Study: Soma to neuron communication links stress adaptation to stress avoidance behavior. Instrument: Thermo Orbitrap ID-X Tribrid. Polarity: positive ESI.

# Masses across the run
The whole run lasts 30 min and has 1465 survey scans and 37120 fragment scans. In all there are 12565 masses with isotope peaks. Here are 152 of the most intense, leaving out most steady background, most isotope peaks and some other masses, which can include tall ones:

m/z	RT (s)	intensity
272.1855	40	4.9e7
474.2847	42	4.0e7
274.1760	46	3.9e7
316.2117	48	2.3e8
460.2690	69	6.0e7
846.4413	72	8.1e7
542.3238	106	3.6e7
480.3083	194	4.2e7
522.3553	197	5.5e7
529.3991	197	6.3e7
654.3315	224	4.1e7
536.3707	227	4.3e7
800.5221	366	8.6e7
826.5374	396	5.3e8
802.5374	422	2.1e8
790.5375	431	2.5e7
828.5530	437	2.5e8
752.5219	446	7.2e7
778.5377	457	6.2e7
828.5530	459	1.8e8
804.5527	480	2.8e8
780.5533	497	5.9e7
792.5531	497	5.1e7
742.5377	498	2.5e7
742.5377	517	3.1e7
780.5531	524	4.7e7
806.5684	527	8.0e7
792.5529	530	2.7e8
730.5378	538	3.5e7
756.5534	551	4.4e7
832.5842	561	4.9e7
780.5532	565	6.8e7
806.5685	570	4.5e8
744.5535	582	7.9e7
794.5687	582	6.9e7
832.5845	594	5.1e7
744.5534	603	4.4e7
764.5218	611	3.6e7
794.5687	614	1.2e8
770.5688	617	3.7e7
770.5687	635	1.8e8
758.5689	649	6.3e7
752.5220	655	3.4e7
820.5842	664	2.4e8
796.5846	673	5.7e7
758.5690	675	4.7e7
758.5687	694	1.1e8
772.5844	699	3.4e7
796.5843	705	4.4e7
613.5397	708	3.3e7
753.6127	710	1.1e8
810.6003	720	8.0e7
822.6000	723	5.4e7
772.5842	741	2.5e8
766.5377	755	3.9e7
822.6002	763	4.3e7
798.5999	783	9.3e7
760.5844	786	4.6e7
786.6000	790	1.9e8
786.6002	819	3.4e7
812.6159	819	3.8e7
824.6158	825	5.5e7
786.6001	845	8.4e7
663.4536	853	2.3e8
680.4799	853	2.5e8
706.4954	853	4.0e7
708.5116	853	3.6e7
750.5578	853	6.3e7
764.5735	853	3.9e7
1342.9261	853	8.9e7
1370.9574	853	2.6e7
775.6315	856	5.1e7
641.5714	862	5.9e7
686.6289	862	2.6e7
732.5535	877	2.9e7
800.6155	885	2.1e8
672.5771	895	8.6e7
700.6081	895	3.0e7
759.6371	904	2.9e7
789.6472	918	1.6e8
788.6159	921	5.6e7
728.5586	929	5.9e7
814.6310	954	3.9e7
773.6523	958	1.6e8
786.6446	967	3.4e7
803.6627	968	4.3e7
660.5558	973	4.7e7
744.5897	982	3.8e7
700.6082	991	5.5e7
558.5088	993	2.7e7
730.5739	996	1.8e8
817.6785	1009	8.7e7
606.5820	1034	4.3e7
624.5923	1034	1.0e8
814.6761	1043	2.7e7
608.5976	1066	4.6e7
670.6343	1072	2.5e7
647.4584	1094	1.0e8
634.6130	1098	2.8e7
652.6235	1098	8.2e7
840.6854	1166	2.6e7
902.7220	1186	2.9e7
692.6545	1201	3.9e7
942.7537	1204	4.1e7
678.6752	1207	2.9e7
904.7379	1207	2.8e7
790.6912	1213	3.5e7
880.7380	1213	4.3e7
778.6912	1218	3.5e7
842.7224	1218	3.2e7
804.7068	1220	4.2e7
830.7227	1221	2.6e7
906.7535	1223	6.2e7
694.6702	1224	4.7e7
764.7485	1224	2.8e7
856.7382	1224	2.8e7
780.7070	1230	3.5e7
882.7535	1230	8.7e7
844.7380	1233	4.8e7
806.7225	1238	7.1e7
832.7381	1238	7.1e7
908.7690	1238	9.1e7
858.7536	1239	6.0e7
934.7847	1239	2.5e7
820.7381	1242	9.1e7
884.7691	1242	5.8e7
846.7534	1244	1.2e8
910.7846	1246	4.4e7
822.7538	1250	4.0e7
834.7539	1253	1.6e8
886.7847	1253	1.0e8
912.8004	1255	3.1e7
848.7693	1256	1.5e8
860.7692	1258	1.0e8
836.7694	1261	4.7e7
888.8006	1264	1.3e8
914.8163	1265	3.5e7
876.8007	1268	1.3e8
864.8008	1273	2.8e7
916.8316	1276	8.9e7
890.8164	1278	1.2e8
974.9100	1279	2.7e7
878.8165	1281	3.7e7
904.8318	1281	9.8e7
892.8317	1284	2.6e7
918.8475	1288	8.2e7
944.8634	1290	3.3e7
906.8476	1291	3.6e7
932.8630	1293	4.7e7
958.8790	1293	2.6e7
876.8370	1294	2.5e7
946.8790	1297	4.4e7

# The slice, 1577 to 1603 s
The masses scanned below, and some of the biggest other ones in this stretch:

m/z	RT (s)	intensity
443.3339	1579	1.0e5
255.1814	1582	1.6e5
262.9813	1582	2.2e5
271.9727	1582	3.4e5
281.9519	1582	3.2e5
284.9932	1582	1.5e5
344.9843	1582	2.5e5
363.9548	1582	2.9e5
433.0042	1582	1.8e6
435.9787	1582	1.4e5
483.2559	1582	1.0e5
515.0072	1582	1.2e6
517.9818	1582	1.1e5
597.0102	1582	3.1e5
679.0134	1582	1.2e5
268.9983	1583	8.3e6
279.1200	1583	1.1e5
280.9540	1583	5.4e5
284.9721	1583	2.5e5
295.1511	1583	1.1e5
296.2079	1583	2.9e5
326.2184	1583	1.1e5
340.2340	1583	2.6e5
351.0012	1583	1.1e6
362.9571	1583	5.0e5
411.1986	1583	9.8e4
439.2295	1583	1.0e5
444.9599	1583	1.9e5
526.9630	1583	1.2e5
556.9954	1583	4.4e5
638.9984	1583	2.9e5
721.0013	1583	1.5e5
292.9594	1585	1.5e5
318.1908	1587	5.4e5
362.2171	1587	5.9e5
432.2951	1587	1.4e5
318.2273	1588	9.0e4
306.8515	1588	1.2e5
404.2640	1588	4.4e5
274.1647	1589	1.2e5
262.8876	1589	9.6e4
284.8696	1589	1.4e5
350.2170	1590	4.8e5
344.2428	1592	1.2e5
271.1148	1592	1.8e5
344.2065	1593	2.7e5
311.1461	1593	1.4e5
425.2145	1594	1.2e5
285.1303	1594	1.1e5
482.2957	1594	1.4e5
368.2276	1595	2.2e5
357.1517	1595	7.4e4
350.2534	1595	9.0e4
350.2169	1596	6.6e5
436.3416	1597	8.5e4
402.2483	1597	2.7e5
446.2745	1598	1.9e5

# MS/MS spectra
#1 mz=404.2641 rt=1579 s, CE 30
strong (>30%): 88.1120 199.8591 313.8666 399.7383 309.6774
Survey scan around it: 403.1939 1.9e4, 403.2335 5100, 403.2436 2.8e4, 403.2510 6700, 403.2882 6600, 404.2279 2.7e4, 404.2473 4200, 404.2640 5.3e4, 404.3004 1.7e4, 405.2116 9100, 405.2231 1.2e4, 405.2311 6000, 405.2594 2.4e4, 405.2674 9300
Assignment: Ion formula probably C20H38NO7+. Another ion of the same compound would help confirm this. Much of the strong signal is not assigned to this ion.

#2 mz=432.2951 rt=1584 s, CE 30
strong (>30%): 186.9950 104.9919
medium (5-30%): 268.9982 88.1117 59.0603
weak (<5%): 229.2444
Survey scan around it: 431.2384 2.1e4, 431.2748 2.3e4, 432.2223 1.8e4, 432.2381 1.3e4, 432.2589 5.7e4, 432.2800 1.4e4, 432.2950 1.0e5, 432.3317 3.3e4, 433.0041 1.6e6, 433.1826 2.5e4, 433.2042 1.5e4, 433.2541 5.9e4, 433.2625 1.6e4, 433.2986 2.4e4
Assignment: By mass alone: 88.1117 C5H14N+, 59.0603 C2H7N2+. The spectrum may be mixed.

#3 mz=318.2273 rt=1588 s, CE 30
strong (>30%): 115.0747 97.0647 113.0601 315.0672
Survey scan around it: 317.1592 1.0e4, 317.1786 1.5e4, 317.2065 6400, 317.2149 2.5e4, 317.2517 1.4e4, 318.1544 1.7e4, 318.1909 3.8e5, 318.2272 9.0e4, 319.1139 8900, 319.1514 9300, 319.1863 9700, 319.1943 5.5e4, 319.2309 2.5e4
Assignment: Ion formula C16H32NO5+; adduct and structure open.
Assigned peaks: 115.0747 C6H11O2+ | 113.0601 C6H9O2+ | 97.0647 C6H9O+

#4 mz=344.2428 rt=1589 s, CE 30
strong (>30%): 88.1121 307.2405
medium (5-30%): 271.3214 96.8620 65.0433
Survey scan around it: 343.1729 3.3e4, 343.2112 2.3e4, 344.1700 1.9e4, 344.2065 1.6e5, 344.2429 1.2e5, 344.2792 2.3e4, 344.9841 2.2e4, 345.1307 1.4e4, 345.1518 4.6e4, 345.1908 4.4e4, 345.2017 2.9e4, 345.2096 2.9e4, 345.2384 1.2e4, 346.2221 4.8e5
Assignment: Ion formula probably C18H34NO5+. Much of the strong signal is not assigned to this ion. The spectrum may be mixed.

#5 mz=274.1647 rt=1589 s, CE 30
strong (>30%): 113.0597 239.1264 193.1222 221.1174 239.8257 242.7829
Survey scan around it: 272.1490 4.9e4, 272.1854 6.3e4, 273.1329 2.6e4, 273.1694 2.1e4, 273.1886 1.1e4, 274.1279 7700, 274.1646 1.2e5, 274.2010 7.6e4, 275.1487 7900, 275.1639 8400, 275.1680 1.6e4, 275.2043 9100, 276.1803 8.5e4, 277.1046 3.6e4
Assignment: Ion C13H24NO5+, likely [M+NH4]+ of C13H20O5; structure open.
Assigned peaks: 239.1264 C13H19O4+ (H2O + NH3 lost) | 221.1174 C13H17O3+ (2 H2O + NH3 lost) | 193.1222 C12H17O2+ | 113.0597 C6H9O2+ (C7H15NO3 lost)

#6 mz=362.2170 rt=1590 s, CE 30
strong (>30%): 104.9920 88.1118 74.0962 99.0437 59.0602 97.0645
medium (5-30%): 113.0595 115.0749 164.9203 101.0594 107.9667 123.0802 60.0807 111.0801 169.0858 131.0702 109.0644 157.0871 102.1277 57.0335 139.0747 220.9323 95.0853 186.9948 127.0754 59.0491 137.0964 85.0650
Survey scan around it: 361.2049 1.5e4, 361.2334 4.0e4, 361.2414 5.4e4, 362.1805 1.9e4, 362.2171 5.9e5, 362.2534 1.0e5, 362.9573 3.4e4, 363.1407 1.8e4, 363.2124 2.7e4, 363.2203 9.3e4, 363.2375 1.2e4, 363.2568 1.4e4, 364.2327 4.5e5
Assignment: Ion formula probably C17H32NO7+.
Assigned peaks: 169.0858 C9H13O3+ (C8H19NO4 lost) | 139.0747 C8H11O2+ | 137.0964 C9H13O+ | 131.0702 C6H11O3+ | 127.0754 C7H11O2+ | 123.0802 C8H11O+ | 115.0749 C6H11O2+ | 113.0595 C6H9O2+ | 111.0801 C7H11O+ | 109.0644 C7H9O+ | 101.0594 C5H9O2+ | 99.0437 C5H7O2+ | 97.0645 C6H9O+ | 95.0853 C7H11+ | 85.0650 C5H9O+ | 59.0491 C3H7O+ | 57.0335 C3H5O+

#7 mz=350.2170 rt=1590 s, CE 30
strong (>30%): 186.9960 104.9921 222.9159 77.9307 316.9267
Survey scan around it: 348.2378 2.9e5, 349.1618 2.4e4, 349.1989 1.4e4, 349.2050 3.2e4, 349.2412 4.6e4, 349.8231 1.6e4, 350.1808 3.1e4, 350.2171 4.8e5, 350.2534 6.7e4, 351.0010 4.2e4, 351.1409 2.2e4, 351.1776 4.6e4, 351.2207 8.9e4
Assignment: Ion formula C16H32NO7+; adduct and structure open. A better scan would help confirm this. Much of the strong signal is not assigned to this ion.

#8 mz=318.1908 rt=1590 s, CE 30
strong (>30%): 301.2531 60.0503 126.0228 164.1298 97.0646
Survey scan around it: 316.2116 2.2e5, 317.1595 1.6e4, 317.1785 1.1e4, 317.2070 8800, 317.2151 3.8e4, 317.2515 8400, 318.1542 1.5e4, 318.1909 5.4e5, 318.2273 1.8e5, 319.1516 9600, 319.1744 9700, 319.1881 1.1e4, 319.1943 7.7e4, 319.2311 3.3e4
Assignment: Ion formula probably C15H28NO6+. A better scan would help confirm this. Much of the strong signal is not assigned to this ion.

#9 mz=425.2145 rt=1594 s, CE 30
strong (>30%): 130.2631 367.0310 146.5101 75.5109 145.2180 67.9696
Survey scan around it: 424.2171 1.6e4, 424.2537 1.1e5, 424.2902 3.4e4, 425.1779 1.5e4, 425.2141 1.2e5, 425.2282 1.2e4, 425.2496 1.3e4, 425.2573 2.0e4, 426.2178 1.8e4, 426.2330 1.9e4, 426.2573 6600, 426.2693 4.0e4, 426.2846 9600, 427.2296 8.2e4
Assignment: Ion formula probably C20H34NaO8+. Another ion of the same compound would help confirm this. Much of the strong signal is not assigned to this ion.

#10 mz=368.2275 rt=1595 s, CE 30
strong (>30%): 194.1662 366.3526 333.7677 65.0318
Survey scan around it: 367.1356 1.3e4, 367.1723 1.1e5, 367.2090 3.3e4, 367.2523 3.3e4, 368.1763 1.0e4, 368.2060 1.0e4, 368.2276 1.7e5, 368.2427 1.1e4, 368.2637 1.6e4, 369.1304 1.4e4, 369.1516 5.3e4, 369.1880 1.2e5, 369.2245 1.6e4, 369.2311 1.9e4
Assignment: Ion formula probably C16H34NO8+. Another ion of the same compound would help confirm this. Much of the strong signal is not assigned to this ion.

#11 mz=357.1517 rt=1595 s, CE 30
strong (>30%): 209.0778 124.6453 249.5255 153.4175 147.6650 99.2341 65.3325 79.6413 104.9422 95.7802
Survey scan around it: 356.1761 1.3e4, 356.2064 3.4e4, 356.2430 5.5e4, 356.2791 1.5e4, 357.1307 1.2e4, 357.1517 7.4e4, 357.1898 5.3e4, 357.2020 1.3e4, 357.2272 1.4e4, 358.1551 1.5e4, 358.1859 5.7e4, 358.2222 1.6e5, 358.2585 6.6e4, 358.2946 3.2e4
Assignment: Ion formula probably C15H26NaO8+. Another ion of the same compound would help confirm this. Much of the strong signal is not assigned to this ion. The spectrum may be mixed.

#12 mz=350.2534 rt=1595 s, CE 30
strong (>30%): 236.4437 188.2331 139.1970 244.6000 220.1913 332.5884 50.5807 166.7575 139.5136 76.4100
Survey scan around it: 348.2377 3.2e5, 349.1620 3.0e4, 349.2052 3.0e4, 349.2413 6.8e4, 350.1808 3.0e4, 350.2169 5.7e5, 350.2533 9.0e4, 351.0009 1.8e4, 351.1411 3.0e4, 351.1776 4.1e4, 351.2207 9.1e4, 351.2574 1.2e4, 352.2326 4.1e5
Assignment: Ion formula probably C17H36NO6+. Another ion of the same compound would help confirm this. Much of the strong signal is not assigned to this ion. The spectrum may be mixed.

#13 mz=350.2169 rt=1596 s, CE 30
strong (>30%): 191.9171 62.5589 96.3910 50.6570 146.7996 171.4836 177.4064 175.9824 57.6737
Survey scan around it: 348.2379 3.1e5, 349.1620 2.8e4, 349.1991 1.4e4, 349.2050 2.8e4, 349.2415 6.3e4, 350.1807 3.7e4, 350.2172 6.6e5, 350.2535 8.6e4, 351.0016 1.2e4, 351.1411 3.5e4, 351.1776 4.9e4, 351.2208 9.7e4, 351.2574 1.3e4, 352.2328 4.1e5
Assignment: Ion formula C16H32NO7+; adduct and structure open. A better scan would help confirm this. Much of the strong signal is not assigned to this ion.

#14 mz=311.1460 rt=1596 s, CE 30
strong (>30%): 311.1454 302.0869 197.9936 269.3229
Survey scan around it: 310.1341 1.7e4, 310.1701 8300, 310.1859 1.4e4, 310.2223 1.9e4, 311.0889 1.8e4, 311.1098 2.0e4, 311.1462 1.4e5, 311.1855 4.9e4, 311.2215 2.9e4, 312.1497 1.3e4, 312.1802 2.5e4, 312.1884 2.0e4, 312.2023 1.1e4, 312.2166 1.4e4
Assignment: Ion formula probably C14H24NaO6+. A better scan would help confirm this. Much of the strong signal is not assigned to this ion.

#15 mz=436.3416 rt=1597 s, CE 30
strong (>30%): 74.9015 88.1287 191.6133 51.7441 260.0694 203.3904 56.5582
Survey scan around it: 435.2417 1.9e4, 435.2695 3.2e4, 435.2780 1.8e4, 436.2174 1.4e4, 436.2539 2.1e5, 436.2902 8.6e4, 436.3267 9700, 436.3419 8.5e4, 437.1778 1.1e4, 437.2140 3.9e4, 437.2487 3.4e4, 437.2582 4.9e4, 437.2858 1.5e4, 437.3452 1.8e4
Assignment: Ion formula probably C26H46NO4+. A better scan would help confirm this. Much of the strong signal is not assigned to this ion. The spectrum may be mixed.

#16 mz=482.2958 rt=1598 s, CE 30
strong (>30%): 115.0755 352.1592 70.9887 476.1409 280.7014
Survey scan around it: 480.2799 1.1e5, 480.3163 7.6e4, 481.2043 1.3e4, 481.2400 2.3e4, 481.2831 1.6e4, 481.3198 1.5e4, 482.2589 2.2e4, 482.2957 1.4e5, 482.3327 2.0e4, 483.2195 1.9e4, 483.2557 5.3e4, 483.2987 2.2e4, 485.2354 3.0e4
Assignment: Ion formula probably C22H44NO10+. Another ion of the same compound would help confirm this. Much of the strong signal is not assigned to this ion.

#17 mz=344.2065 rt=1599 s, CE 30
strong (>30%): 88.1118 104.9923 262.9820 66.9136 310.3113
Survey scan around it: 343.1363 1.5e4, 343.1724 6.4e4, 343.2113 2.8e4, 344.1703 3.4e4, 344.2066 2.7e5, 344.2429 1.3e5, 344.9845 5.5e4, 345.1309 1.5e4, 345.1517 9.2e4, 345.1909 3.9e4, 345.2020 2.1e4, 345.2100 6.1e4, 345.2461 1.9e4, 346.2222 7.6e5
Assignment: Ion formula probably C17H30NO6+. A better scan would help confirm this. Much of the strong signal is not assigned to this ion.

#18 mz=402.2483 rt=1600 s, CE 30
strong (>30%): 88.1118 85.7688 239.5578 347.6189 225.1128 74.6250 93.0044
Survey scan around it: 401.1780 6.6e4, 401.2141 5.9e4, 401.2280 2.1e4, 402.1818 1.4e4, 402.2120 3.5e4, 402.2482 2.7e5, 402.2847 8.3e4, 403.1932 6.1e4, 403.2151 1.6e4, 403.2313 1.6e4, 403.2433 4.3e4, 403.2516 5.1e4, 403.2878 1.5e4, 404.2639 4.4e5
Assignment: Ion formula probably C20H36NO7+. Another ion of the same compound would help confirm this.

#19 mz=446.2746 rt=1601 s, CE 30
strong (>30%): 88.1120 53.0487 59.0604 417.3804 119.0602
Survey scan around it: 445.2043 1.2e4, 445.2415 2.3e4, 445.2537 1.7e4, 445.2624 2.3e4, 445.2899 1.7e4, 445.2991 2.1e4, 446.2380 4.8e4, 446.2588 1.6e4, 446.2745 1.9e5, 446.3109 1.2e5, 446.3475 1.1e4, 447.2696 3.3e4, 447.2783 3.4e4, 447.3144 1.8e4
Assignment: Ion formula probably C22H40NO8+. Another ion of the same compound would help confirm this. Much of the strong signal is not assigned to this ion. The spectrum may be mixed.

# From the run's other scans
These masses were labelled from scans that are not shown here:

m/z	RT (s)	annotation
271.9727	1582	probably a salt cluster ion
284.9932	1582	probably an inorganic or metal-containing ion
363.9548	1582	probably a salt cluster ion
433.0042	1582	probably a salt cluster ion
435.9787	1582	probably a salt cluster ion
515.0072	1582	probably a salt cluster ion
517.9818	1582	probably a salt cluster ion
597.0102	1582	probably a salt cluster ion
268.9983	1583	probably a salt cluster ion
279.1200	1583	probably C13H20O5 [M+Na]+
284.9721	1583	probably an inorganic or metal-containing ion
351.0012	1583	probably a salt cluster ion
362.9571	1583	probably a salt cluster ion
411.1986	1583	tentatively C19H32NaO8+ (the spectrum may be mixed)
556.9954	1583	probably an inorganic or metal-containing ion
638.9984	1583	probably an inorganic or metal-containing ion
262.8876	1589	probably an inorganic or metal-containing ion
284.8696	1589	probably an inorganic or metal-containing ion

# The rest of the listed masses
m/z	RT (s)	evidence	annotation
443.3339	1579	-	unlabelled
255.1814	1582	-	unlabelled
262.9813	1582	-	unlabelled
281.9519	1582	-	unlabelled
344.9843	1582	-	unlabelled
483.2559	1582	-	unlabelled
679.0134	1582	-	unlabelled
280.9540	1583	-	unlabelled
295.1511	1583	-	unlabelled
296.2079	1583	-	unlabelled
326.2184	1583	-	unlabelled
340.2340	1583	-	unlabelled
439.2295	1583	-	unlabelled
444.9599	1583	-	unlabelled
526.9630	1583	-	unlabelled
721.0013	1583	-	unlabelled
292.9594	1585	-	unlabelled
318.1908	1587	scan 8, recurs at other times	tentatively C15H28NO6+ (the spectrum may be mixed) (perhaps background, or a peak's tail)
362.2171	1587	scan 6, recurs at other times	tentatively C17H32NO7+ (perhaps background, or a peak's tail)
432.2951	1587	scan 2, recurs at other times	unlabelled (perhaps background, or a peak's tail)
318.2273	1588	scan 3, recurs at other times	C16H32NO5+ (perhaps background, or a peak's tail)
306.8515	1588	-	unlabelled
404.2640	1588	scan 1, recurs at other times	tentatively C20H38NO7+ (the spectrum may be mixed) (perhaps background, or a peak's tail)
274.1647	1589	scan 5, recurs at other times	probably C13H20O5 [M+NH4]+ (perhaps background, or a peak's tail)
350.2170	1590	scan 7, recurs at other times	probably C16H32NO7+ (the spectrum may be mixed) (perhaps background, or a peak's tail)
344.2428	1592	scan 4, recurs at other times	tentatively C18H34NO5+ (the spectrum may be mixed) (perhaps background, or a peak's tail)
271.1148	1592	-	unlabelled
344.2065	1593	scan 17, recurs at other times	tentatively C17H30NO6+ (the spectrum may be mixed) (perhaps background, or a peak's tail)
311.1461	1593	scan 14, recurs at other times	tentatively C14H24NaO6+ (the spectrum may be mixed) (perhaps background, or a peak's tail)
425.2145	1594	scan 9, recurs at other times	tentatively C20H34NaO8+ (the spectrum may be mixed) (perhaps background, or a peak's tail)
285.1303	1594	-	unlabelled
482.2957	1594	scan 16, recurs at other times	tentatively C22H44NO10+ (the spectrum may be mixed) (perhaps background, or a peak's tail)
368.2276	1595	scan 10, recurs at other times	tentatively C16H34NO8+ (the spectrum may be mixed) (perhaps background, or a peak's tail)
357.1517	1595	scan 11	tentatively C15H26NaO8+ (the spectrum may be mixed)
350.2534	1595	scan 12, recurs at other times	tentatively C17H36NO6+ (the spectrum may be mixed) (perhaps background, or a peak's tail)
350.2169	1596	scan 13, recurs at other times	probably C16H32NO7+ (the spectrum may be mixed) (perhaps background, or a peak's tail)
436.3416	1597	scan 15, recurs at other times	tentatively C26H46NO4+ (the spectrum may be mixed) (perhaps background, or a peak's tail)
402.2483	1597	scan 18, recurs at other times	tentatively C20H36NO7+ (perhaps background, or a peak's tail)
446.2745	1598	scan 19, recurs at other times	tentatively C22H40NO8+ (the spectrum may be mixed) (perhaps background, or a peak's tail)